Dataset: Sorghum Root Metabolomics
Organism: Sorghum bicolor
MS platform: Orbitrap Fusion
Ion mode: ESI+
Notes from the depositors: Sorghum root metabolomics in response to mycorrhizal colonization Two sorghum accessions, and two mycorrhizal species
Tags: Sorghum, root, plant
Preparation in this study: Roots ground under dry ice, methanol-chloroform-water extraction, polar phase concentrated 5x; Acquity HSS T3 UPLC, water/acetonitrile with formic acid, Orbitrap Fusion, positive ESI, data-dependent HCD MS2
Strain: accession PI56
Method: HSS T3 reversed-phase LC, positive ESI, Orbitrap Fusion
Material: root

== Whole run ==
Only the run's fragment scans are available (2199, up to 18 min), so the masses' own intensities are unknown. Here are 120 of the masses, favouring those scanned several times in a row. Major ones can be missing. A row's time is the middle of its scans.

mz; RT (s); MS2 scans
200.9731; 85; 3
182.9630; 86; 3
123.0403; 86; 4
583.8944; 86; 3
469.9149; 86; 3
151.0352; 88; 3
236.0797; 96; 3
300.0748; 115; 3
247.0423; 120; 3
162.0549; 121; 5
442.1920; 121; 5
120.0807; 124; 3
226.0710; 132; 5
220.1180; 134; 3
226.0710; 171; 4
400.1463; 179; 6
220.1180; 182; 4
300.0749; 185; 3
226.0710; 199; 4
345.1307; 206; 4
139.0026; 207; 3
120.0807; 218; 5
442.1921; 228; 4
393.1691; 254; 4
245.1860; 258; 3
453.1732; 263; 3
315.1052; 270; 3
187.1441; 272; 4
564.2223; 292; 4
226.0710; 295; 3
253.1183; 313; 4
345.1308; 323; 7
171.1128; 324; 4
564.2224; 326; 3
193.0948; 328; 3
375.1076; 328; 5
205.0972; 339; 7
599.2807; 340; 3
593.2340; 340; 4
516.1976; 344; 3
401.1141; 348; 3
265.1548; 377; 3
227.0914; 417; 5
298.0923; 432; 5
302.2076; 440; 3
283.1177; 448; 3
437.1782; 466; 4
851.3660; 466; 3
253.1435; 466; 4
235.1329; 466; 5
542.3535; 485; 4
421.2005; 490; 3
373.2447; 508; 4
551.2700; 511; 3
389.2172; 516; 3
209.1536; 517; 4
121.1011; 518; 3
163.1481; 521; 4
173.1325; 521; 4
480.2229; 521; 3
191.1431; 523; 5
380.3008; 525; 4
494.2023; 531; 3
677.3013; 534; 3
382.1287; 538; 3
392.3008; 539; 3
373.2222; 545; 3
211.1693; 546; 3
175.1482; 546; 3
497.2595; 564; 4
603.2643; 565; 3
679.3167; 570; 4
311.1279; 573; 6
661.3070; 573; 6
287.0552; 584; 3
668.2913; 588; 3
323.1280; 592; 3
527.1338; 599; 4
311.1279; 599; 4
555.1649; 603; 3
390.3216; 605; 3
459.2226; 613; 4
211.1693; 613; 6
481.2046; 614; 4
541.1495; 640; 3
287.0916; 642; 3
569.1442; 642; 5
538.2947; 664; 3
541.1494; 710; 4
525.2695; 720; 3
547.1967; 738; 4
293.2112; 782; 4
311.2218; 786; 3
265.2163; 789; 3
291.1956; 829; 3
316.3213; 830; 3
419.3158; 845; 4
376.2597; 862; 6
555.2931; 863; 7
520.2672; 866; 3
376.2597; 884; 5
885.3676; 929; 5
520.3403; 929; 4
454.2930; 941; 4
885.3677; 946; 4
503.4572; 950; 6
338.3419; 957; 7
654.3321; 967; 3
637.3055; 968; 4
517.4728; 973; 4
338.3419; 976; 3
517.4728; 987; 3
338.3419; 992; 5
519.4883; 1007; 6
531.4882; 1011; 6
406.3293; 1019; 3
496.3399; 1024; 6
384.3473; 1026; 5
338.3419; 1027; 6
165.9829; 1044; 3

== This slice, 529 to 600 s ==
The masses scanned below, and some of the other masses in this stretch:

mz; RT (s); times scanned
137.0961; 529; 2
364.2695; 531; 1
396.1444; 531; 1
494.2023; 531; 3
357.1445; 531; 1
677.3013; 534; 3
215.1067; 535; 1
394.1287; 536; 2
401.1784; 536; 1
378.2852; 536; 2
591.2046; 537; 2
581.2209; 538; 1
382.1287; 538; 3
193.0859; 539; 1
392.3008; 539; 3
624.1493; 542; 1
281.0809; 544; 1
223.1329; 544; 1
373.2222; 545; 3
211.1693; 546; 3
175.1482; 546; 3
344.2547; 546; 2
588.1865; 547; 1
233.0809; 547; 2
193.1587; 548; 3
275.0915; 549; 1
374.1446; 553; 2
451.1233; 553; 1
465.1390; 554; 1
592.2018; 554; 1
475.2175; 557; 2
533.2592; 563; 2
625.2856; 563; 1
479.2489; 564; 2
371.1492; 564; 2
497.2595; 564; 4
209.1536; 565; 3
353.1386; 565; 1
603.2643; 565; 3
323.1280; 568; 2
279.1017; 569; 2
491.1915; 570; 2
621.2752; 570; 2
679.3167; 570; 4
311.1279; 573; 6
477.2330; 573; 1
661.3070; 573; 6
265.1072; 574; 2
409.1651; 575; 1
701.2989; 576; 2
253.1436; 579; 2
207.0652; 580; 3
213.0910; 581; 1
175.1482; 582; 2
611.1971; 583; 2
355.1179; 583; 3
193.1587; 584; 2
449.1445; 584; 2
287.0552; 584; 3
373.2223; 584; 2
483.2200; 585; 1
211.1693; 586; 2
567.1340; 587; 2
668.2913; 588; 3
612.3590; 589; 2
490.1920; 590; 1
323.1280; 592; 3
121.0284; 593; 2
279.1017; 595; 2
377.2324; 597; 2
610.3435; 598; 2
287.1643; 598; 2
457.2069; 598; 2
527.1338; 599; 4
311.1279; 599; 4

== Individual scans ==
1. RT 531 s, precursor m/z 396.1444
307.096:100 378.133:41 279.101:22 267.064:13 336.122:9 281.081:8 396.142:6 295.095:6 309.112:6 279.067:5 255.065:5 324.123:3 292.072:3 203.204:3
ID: Composition C22H22NO6+; not identified further.
Assigned peaks:
- 255.065 C15H11O4+ (C7H11NO2 lost)
- 267.064 C16H11O4+ (C6H11NO2 lost)
- 279.101 C18H15O3+ (C4H7NO3 lost)
- 295.095 C18H15O4+ (C4H7NO2 lost)
- 307.096 C19H15O4+ (C3H7NO2 lost)
- 309.112 C19H17O4+ (C3H5NO2 lost)
- 336.122 C20H18NO4+ (C2H4O2 lost)
- 378.133 C22H20NO5+ (H2O lost)
- 396.142 C22H22NO6+ (precursor)

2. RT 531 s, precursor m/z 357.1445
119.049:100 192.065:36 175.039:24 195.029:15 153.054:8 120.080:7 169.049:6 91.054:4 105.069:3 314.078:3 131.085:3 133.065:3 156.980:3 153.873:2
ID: C19H21N2O5+; most likely C19H20N2O5 as [M+H]+. No structure assigned.
Candidates for C19H20N2O5 [M+H]+, with the chance of each:
- NC(Cc1ccc(C(=O)NC(Cc2ccccc2)C(=O)O)cc1)C(=O)O (in silico) 0.14
- none of these 0.86
Assigned peaks:
- 91.054 C7H7+
- 119.049 C8H7O+
- 120.080 C8H10N+
- 153.054 C8H9O3+
- 169.049 C8H9O4+ (C11H12N2O lost)
- 175.039 C10H7O3+ (C9H14N2O2 lost)
- 192.065 C10H10NO3+ (C9H11NO2 lost)
- 195.029 C9H7O5+ (C10H14N2 lost)

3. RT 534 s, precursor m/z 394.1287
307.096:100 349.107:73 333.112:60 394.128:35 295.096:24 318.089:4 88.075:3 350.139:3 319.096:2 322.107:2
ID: Tentative composition C22H20NO6+.
Assigned peaks:
- 295.096 C18H15O4+ (C4H5NO2 lost)
- 307.096 C19H15O4+ (C3H5NO2 lost)
- 333.112 C21H17O4+ (CH3NO2 lost)
- 349.107 C21H17O5+ (CH3NO lost)
- 394.128 C22H20NO6+ (precursor)

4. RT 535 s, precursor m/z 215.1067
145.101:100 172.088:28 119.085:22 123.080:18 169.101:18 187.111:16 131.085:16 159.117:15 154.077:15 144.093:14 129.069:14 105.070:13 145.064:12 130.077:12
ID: Composition C14H15O2+; not identified further.
Assigned peaks:
- 105.070 C8H9+ (C6H6O2 lost)
- 119.085 C9H11+ (C5H4O2 lost)
- 123.080 C8H11O+ (C6H4O lost)
- 129.069 C10H9+ (C4H6O2 lost)
- 130.077 C10H10+•
- 131.085 C10H11+ (C4H4O2 lost)
- 144.093 C11H12+•
- 145.064 C10H9O+ (C4H6O lost)
- 145.101 C11H13+ (C3H2O2 lost)
- 154.077 C12H10+•
- 159.117 C12H15+ (C2O2 lost)
- 169.101 C13H13+ (CH2O2 lost)
- 172.088 C12H12O+•
- 187.111 C13H15O+ (CO lost)

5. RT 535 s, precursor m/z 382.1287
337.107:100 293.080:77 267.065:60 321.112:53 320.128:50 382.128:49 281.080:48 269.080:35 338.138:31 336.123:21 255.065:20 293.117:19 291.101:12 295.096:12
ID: Composition C21H20NO6+; not identified further.
Assigned peaks:
- 255.065 C15H11O4+ (C6H9NO2 lost)
- 267.065 C16H11O4+ (C5H9NO2 lost)
- 269.080 C16H13O4+ (C5H7NO2 lost)
- 281.080 C17H13O4+ (C4H7NO2 lost)
- 291.101 C19H15O3+ (C2H5NO3 lost)
- 293.080 C18H13O4+ (C3H7NO2 lost)
- 293.117 C19H17O3+ (C2H3NO3 lost)
- 295.096 C18H15O4+ (C3H5NO2 lost)
- 320.128 C20H18NO3+ (CH2O3 lost)
- 321.112 C20H17O4+ (CH3NO2 lost)
- 336.123 C20H18NO4+ (CH2O2 lost)
- 337.107 C20H17O5+ (CH3NO lost)
- 338.138 C20H20NO4+ (CO2 lost)
- 382.128 C21H20NO6+ (precursor)

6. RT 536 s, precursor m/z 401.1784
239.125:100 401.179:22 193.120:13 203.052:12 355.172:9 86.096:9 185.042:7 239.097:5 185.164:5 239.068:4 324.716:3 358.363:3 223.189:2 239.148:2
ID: C17H30NaO9+; most likely C17H30O9 as [M+Na]+. No structure assigned.
Assigned peaks:
- 185.042 C6H10NaO5+
- 193.120 C10H18NaO2+
- 203.052 C6H12NaO6+ (C11H18O3 lost)
- 239.125 C11H20NaO4+ (C6H10O5 lost)
- 355.172 C16H28NaO7+ (CH2O2 lost)
- 401.179 C17H30NaO9+ (precursor)

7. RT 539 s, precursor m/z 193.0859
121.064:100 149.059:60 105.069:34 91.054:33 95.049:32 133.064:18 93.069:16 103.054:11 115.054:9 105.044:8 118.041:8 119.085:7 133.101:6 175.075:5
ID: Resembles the [M+H-H2O]+ spectrum of Genipin (COC(=O)C1=COC(O)C2C(CO)=CCC12, m/z 209.0808); the precursor differs by -O. Ion formula C11H13O3+. Treat the relationship as a lead only.
Assigned peaks:
- 91.054 C7H7+ (C4H6O3 lost)
- 93.069 C7H9+ (C4H4O3 lost)
- 95.049 C6H7O+ (C5H6O2 lost)
- 103.054 C8H7+ (C3H6O3 lost)
- 105.069 C8H9+ (C3H4O3 lost)
- 115.054 C9H7+ (C2H6O3 lost)
- 119.085 C9H11+ (C2H2O3 lost)
- 121.064 C8H9O+ (C3H4O2 lost)
- 133.064 C9H9O+ (C2H4O2 lost)
- 149.059 C9H9O2+ (C2H4O lost)
- 175.075 C11H11O2+ (H2O lost)

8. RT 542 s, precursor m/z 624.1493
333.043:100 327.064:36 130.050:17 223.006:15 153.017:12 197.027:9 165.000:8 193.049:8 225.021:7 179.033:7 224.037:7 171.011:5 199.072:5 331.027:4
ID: Composition C26H30N3O13S+; not identified further. Class: Carboxylic acids and derivatives.
Assigned peaks:
- 130.050 C5H8NO3+
- 153.017 C7H5O4+
- 165.000 C8H5O2S+
- 171.011 C7H7O3S+
- 179.033 C9H7O4+
- 193.049 C10H9O4+
- 197.027 C9H9O3S+
- 224.037 C10H10NO3S+
- 225.021 C10H9O4S+
- 331.027 C16H11O6S+

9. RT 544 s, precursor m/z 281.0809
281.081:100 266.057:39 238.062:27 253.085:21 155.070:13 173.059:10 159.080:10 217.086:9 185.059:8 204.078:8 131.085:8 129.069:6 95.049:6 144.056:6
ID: Composition C17H13O4+; not identified further.
Assigned peaks:
- 95.049 C6H7O+ (C11H6O3 lost)
- 129.069 C10H9+ (C7H4O4 lost)
- 144.056 C10H8O+•
- 173.059 C11H9O2+ (C6H4O2 lost)
- 185.059 C12H9O2+ (C5H4O2 lost)
- 238.062 C15H10O3+•
- 253.085 C16H13O3+ (CO lost)
- 266.057 C16H10O4+•
- 281.081 C17H13O4+ (precursor)

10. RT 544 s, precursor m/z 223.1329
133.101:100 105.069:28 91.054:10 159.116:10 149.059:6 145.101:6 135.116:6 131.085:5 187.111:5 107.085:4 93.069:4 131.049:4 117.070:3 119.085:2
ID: Composition C13H19O3+; not identified further.
Assigned peaks:
- 91.054 C7H7+ (C6H12O3 lost)
- 105.069 C8H9+ (C5H10O3 lost)
- 131.085 C10H11+ (C3H8O3 lost)
- 133.101 C10H13+ (C3H6O3 lost)
- 135.116 C10H15+ (C3H4O3 lost)
- 145.101 C11H13+ (C2H6O3 lost)
- 149.059 C9H9O2+ (C4H10O lost)
- 159.116 C12H15+ (CH2O2 + H2O lost)
- 187.111 C13H15O+ (2 H2O lost)

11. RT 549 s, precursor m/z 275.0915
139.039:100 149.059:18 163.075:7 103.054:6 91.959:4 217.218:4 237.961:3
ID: C15H15O5+; most likely C15H14O5 as [M+H]+. No structure assigned.
Candidates for C15H14O5 [M+H]+, with the chance of each:
- Luteoliflavan, Oc1cc(O)c2c(c1)OC(c1ccc(O)c(O)c1)CC2 0.12
- Afzelechin, Oc1ccc(C2Oc3cc(O)cc(O)c3CC2O)cc1 0.12
- none of these 0.76
Assigned peaks:
- 103.054 C8H7+ (C7H8O5 lost)
- 139.039 C7H7O3+ (C8H8O2 lost)
- 149.059 C9H9O2+ (C6H6O3 lost)
- 163.075 C10H11O2+ (C5H4O3 lost)

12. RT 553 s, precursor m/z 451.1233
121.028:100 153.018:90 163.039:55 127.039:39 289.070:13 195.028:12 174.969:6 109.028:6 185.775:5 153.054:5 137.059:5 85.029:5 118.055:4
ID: C21H23O11+; most likely C21H22O11 as [M+H]+. No structure assigned.
Assigned peaks:
- 85.029 C4H5O2+
- 109.028 C6H5O2+
- 121.028 C7H5O2+
- 127.039 C6H7O3+
- 137.059 C8H9O2+
- 153.018 C7H5O4+
- 153.054 C8H9O3+
- 163.039 C9H7O3+
- 195.028 C9H7O5+
- 289.070 C15H13O6+ (C6H10O5 lost)

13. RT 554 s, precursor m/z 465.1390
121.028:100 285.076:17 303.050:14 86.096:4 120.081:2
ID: C22H25O11+; most likely C22H24O11 as [M+H]+. No structure assigned.
Assigned peaks:
- 121.028 C7H5O2+
- 285.076 C16H13O5+ (C6H12O6 lost)

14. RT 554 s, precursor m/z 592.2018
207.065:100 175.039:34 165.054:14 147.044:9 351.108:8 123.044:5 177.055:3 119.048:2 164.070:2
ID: Composition C28H34NO13+; not identified further.
Candidates for C28H30O13 [M+NH4]+, with the chance of each:
- COC(=O)C1(O)CC(O)C(OC(=O)C=Cc2cc(OC)c(O)c(OC)c2)C(OC(=O)C=Cc2ccc(O)c(O)c2)C1 0.07
- COC(=O)C1(O)CC(O)C(OC(=O)C=Cc2ccc(O)c(O)c2)C(OC(=O)C=Cc2cc(OC)c(O)c(OC)c2)C1 0.04
- COC(=O)C1(O)CC(OC(=O)C=Cc2ccc(O)c(O)c2)C(O)C(OC(=O)C=Cc2cc(OC)c(O)c(OC)c2)C1 0.03
- none of these 0.86
Assigned peaks:
- 123.044 C7H7O2+
- 147.044 C9H7O2+
- 165.054 C9H9O3+
- 175.039 C10H7O3+
- 207.065 C11H11O4+

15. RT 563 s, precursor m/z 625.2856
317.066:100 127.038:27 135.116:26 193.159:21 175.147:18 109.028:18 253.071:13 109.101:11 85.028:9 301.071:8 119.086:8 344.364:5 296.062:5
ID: Tentative composition C31H45O13+.
Assigned peaks:
- 85.028 C4H5O2+
- 109.028 C6H5O2+
- 109.101 C8H13+
- 119.086 C9H11+
- 127.038 C6H7O3+
- 135.116 C10H15+
- 175.147 C13H19+
- 193.159 C13H21O+
- 253.071 C12H13O6+

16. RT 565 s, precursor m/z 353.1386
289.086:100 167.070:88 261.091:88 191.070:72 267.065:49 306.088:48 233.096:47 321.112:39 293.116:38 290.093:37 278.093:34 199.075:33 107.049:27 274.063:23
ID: Composition C21H21O5+; not identified further.
Assigned peaks:
- 107.049 C7H7O+
- 167.070 C9H11O3+ (C12H10O2 lost)
- 191.070 C11H11O3+ (C10H10O2 lost)
- 199.075 C13H11O2+ (C8H10O3 lost)
- 233.096 C17H13O+ (C4H8O4 lost)
- 261.091 C18H13O2+ (C3H8O3 lost)
- 267.065 C16H11O4+ (C5H10O lost)
- 278.093 C18H14O3+•
- 289.086 C19H13O3+
- 290.093 C19H14O3+•
- 293.116 C19H17O3+ (C2H4O2 lost)
- 306.088 C19H14O4+•

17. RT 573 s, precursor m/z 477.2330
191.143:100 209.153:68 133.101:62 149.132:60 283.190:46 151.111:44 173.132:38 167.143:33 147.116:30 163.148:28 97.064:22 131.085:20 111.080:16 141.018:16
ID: Tentative composition C22H37O11+.
Assigned peaks:
- 97.064 C6H9O+
- 111.080 C7H11O+
- 131.085 C10H11+
- 133.101 C10H13+
- 141.018 C6H5O4+
- 147.116 C11H15+
- 149.132 C11H17+
- 151.111 C10H15O+
- 163.148 C12H19+
- 167.143 C11H19O+
- 173.132 C13H17+
- 191.143 C13H19O+
- 209.153 C13H21O2+

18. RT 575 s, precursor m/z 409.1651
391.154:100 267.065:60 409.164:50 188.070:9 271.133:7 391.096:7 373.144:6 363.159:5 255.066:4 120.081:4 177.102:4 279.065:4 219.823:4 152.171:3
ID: Composition C24H25O6+; not identified further.
Assigned peaks:
- 267.065 C16H11O4+ (C8H14O2 lost)
- 363.159 C23H23O4+ (CH2O2 lost)
- 391.154 C24H23O5+ (H2O lost)
- 409.164 C24H25O6+ (precursor)

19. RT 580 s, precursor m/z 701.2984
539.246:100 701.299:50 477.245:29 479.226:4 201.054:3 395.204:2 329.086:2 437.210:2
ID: C31H50NaO16+; most likely C31H50O16 as [M+Na]+. No structure assigned.
Assigned peaks:
- 477.245 C24H38NaO8+
- 479.226 C25H35O9+
- 701.299 C31H50NaO16+ (precursor)

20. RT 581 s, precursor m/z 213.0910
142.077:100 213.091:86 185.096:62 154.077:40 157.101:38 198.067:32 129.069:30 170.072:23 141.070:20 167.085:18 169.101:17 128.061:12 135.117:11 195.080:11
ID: Composition C14H13O2+; not identified further.
Assigned peaks:
- 128.061 C10H8+•
- 129.069 C10H9+ (C4H4O2 lost)
- 141.070 C11H9+ (C3H4O2 lost)
- 142.077 C11H10+•
- 154.077 C12H10+•
- 157.101 C12H13+ (C2O2 lost)
- 167.085 C13H11+ (CH2O2 lost)
- 169.101 C13H13+ (CO2 lost)
- 170.072 C12H10O+•
- 185.096 C13H13O+ (CO lost)
- 195.080 C14H11O+ (H2O lost)
- 198.067 C13H10O2+•
- 213.091 C14H13O2+ (precursor)

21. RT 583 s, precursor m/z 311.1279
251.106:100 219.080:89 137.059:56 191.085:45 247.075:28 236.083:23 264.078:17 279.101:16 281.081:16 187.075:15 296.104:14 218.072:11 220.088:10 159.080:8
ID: Composition C19H19O4+; not identified further.
Assigned peaks:
- 137.059 C8H9O2+ (C11H10O2 lost)
- 159.080 C11H11O+ (C8H8O3 lost)
- 187.075 C12H11O2+ (C7H8O2 lost)
- 191.085 C15H11+ (C4H8O4 lost)
- 218.072 C16H10O+•
- 219.080 C16H11O+ (C3H8O3 lost)
- 236.083 C16H12O2+•
- 247.075 C17H11O2+
- 251.106 C17H15O2+ (C2H4O2 lost)
- 264.078 C17H12O3+•
- 279.101 C18H15O3+ (CH4O lost)
- 281.081 C17H13O4+ (C2H6 lost)
- 296.104 C18H16O4+•

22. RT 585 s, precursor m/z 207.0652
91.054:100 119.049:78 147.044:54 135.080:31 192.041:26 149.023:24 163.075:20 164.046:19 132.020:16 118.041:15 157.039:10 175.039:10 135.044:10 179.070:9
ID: Composition C11H11O4+; not identified further. Class: Cinnamic acids and derivatives.
Assigned peaks:
- 91.054 C7H7+ (C4H4O4 lost)
- 118.041 C8H6O+•
- 119.049 C8H7O+ (C3H4O3 lost)
- 135.044 C8H7O2+ (C3H4O2 lost)
- 135.080 C9H11O+ (C2O3 lost)
- 147.044 C9H7O2+ (C2H4O2 lost)
- 149.023 C8H5O3+ (C3H6O lost)
- 163.075 C10H11O2+ (CO2 lost)
- 164.046 C9H8O3+•
- 175.039 C10H7O3+ (CH4O lost)
- 179.070 C10H11O3+ (CO lost)
- 192.041 C10H8O4+•

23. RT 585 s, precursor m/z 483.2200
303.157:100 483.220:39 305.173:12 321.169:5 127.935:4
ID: C22H36NaO10+; most likely C22H36O10 as [M+Na]+. No structure assigned.
Assigned peaks:
- 303.157 C16H24NaO4+ (C6H12O6 lost)
- 305.173 C18H25O4+
- 321.169 C18H25O5+
- 483.220 C22H36NaO10+ (precursor)

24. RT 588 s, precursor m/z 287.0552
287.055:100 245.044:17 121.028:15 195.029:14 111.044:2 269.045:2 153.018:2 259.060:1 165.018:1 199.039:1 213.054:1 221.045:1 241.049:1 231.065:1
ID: Composition C15H11O6+; not identified further.
Assigned peaks:
- 121.028 C7H5O2+ (C8H6O4 lost)
- 153.018 C7H5O4+ (C8H6O2 lost)
- 165.018 C8H5O4+ (C7H6O2 lost)
- 195.029 C9H7O5+ (C6H4O lost)
- 199.039 C12H7O3+ (C3H4O3 lost)
- 213.054 C13H9O3+ (C2H2O3 lost)
- 231.065 C13H11O4+ (C2O2 lost)
- 241.049 C14H9O4+ (CH2O2 lost)
- 245.044 C13H9O5+ (C2H2O lost)
- 259.060 C14H11O5+ (CO lost)
- 287.055 C15H11O6+ (precursor)

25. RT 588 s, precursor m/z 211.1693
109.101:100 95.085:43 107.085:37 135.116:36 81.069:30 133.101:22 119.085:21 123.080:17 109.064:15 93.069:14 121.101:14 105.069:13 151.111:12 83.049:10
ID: C13H23O2+; most likely C13H22O2 as [M+H]+. No structure assigned.
Assigned peaks:
- 81.069 C6H9+ (C7H14O2 lost)
- 83.049 C5H7O+ (C8H16O lost)
- 93.069 C7H9+ (C6H14O2 lost)
- 95.085 C7H11+ (C6H12O2 lost)
- 105.069 C8H9+
- 107.085 C8H11+ (C5H12O2 lost)
- 109.064 C7H9O+ (C6H14O lost)
- 109.101 C8H13+ (C5H10O2 lost)
- 121.101 C9H13+ (C4H10O2 lost)
- 123.080 C8H11O+ (C5H12O lost)
- 133.101 C10H13+
- 135.116 C10H15+ (C3H8O2 lost)
- 151.111 C10H15O+ (C3H8O lost)

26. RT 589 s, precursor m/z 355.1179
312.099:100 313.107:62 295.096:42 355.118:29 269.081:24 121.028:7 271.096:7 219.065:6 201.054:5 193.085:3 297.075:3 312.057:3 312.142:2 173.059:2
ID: C20H19O6+; most likely C20H18O6 as [M+H]+. No structure assigned.
Assigned peaks:
- 121.028 C7H5O2+
- 201.054 C12H9O3+ (C8H10O3 lost)
- 219.065 C12H11O4+ (C8H8O2 lost)
- 269.081 C16H13O4+ (C4H6O2 lost)
- 271.096 C16H15O4+ (C4H4O2 lost)
- 295.096 C18H15O4+ (C2H4O2 lost)
- 312.099 C18H16O5+•
- 313.107 C18H17O5+ (C2H2O lost)
- 355.118 C20H19O6+ (precursor)

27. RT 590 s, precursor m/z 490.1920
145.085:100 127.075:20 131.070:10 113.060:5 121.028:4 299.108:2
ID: C21H32NO12+; most likely C21H28O12 as [M+NH4]+. No structure assigned.
Assigned peaks:
- 113.060 C6H9O2+
- 121.028 C7H5O2+
- 127.075 C7H11O2+
- 131.070 C6H11O3+
- 145.085 C7H13O3+

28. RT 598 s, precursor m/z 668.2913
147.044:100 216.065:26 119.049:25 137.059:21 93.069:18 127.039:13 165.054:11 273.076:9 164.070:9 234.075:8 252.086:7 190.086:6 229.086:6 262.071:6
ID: Composition C32H46NO14+; not identified further.
Assigned peaks:
- 93.069 C7H9+
- 119.049 C8H7O+
- 127.039 C6H7O3+
- 137.059 C8H9O2+
- 147.044 C9H7O2+
- 164.070 C9H10NO2+
- 165.054 C9H9O3+
- 190.086 C11H12NO2+
- 216.065 C12H10NO3+
- 229.086 C14H13O3+
- 234.075 C12H12NO4+
- 252.086 C12H14NO5+
- 262.071 C13H12NO5+
- 273.076 C15H13O5+

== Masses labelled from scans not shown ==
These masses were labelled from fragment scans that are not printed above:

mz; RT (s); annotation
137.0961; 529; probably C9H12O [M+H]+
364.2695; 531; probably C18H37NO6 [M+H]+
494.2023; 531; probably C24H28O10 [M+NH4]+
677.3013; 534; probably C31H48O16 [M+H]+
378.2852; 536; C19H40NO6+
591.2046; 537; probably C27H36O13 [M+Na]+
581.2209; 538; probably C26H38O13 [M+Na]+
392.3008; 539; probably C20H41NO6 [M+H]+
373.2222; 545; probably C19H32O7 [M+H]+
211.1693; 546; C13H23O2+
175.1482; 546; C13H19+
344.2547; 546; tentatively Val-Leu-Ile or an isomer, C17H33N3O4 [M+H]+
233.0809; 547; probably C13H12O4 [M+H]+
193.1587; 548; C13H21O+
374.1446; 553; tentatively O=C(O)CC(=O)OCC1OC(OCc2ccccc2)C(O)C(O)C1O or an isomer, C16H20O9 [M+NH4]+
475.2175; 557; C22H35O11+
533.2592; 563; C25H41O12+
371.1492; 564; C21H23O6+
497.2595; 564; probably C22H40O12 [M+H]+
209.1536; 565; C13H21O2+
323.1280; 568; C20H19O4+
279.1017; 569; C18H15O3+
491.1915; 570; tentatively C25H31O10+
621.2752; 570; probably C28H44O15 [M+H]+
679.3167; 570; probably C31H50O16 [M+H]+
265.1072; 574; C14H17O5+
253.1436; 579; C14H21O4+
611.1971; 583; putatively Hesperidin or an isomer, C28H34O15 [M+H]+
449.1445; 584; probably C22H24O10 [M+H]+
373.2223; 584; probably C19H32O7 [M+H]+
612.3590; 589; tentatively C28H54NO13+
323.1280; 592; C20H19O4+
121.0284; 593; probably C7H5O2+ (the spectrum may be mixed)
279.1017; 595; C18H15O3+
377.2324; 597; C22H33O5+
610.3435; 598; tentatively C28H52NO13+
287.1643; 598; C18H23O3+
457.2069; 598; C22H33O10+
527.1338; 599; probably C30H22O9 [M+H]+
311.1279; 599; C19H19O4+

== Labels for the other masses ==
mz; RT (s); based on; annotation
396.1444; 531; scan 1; C22H22NO6+
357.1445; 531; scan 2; probably C19H20N2O5 [M+H]+
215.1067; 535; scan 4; C14H15O2+
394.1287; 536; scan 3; tentatively C22H20NO6+
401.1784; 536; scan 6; probably C17H30O9 [M+Na]+
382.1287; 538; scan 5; C21H20NO6+
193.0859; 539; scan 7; C11H13O3+
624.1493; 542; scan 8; C26H30N3O13S+
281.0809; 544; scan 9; C17H13O4+
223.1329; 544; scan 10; C13H19O3+
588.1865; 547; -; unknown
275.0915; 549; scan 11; probably C15H14O5 [M+H]+
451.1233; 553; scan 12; probably C21H22O11 [M+H]+
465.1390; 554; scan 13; probably C22H24O11 [M+H]+
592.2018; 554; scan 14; C28H34NO13+
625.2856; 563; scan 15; tentatively C31H45O13+
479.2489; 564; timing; probably [M+H-H2O]+ of the molecule that gives 497.2595 (C22H40O12)
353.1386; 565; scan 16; C21H21O5+
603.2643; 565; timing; probably [M+H-H2O]+ of the molecule that gives 621.2752 (C28H44O15)
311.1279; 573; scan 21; C19H19O4+
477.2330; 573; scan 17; tentatively C22H37O11+
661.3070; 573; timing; probably [M+H-H2O]+ of the molecule that gives 679.3167 (C31H50O16)
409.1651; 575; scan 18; C24H25O6+
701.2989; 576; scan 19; probably C31H50O16 [M+Na]+
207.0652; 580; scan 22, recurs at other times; C11H11O4+ (perhaps background, or a peak's tail)
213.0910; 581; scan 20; C14H13O2+
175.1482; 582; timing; probably [M+H-2H2O]+ of the molecule that gives 211.1693 (C13H22O2)
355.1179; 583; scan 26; probably C20H18O6 [M+H]+
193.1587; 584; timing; probably [M+H-H2O]+ of the molecule that gives 211.1693 (C13H22O2)
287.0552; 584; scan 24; C15H11O6+
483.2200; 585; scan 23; probably C22H36O10 [M+Na]+
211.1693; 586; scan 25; probably C13H22O2 [M+H]+
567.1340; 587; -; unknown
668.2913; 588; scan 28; C32H46NO14+
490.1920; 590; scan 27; probably C21H28O12 [M+NH4]+

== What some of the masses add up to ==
- At 564 s, 2 masses probably come from one molecule, C22H40O12: 497.2595 [M+H]+ and 479.2489 [M+H-H2O]+.
- At 570 s, 2 masses probably come from one molecule, C28H44O15: 621.2752 [M+H]+ and 603.2643 [M+H-H2O]+.
- At 570 s, 2 masses probably come from one molecule, C31H50O16: 679.3167 [M+H]+ and 661.3070 [M+H-H2O]+.
- At 586 s, 3 masses probably come from one molecule, C13H22O2: 211.1693 [M+H]+, 193.1587 [M+H-H2O]+ and 175.1482 [M+H-2H2O]+.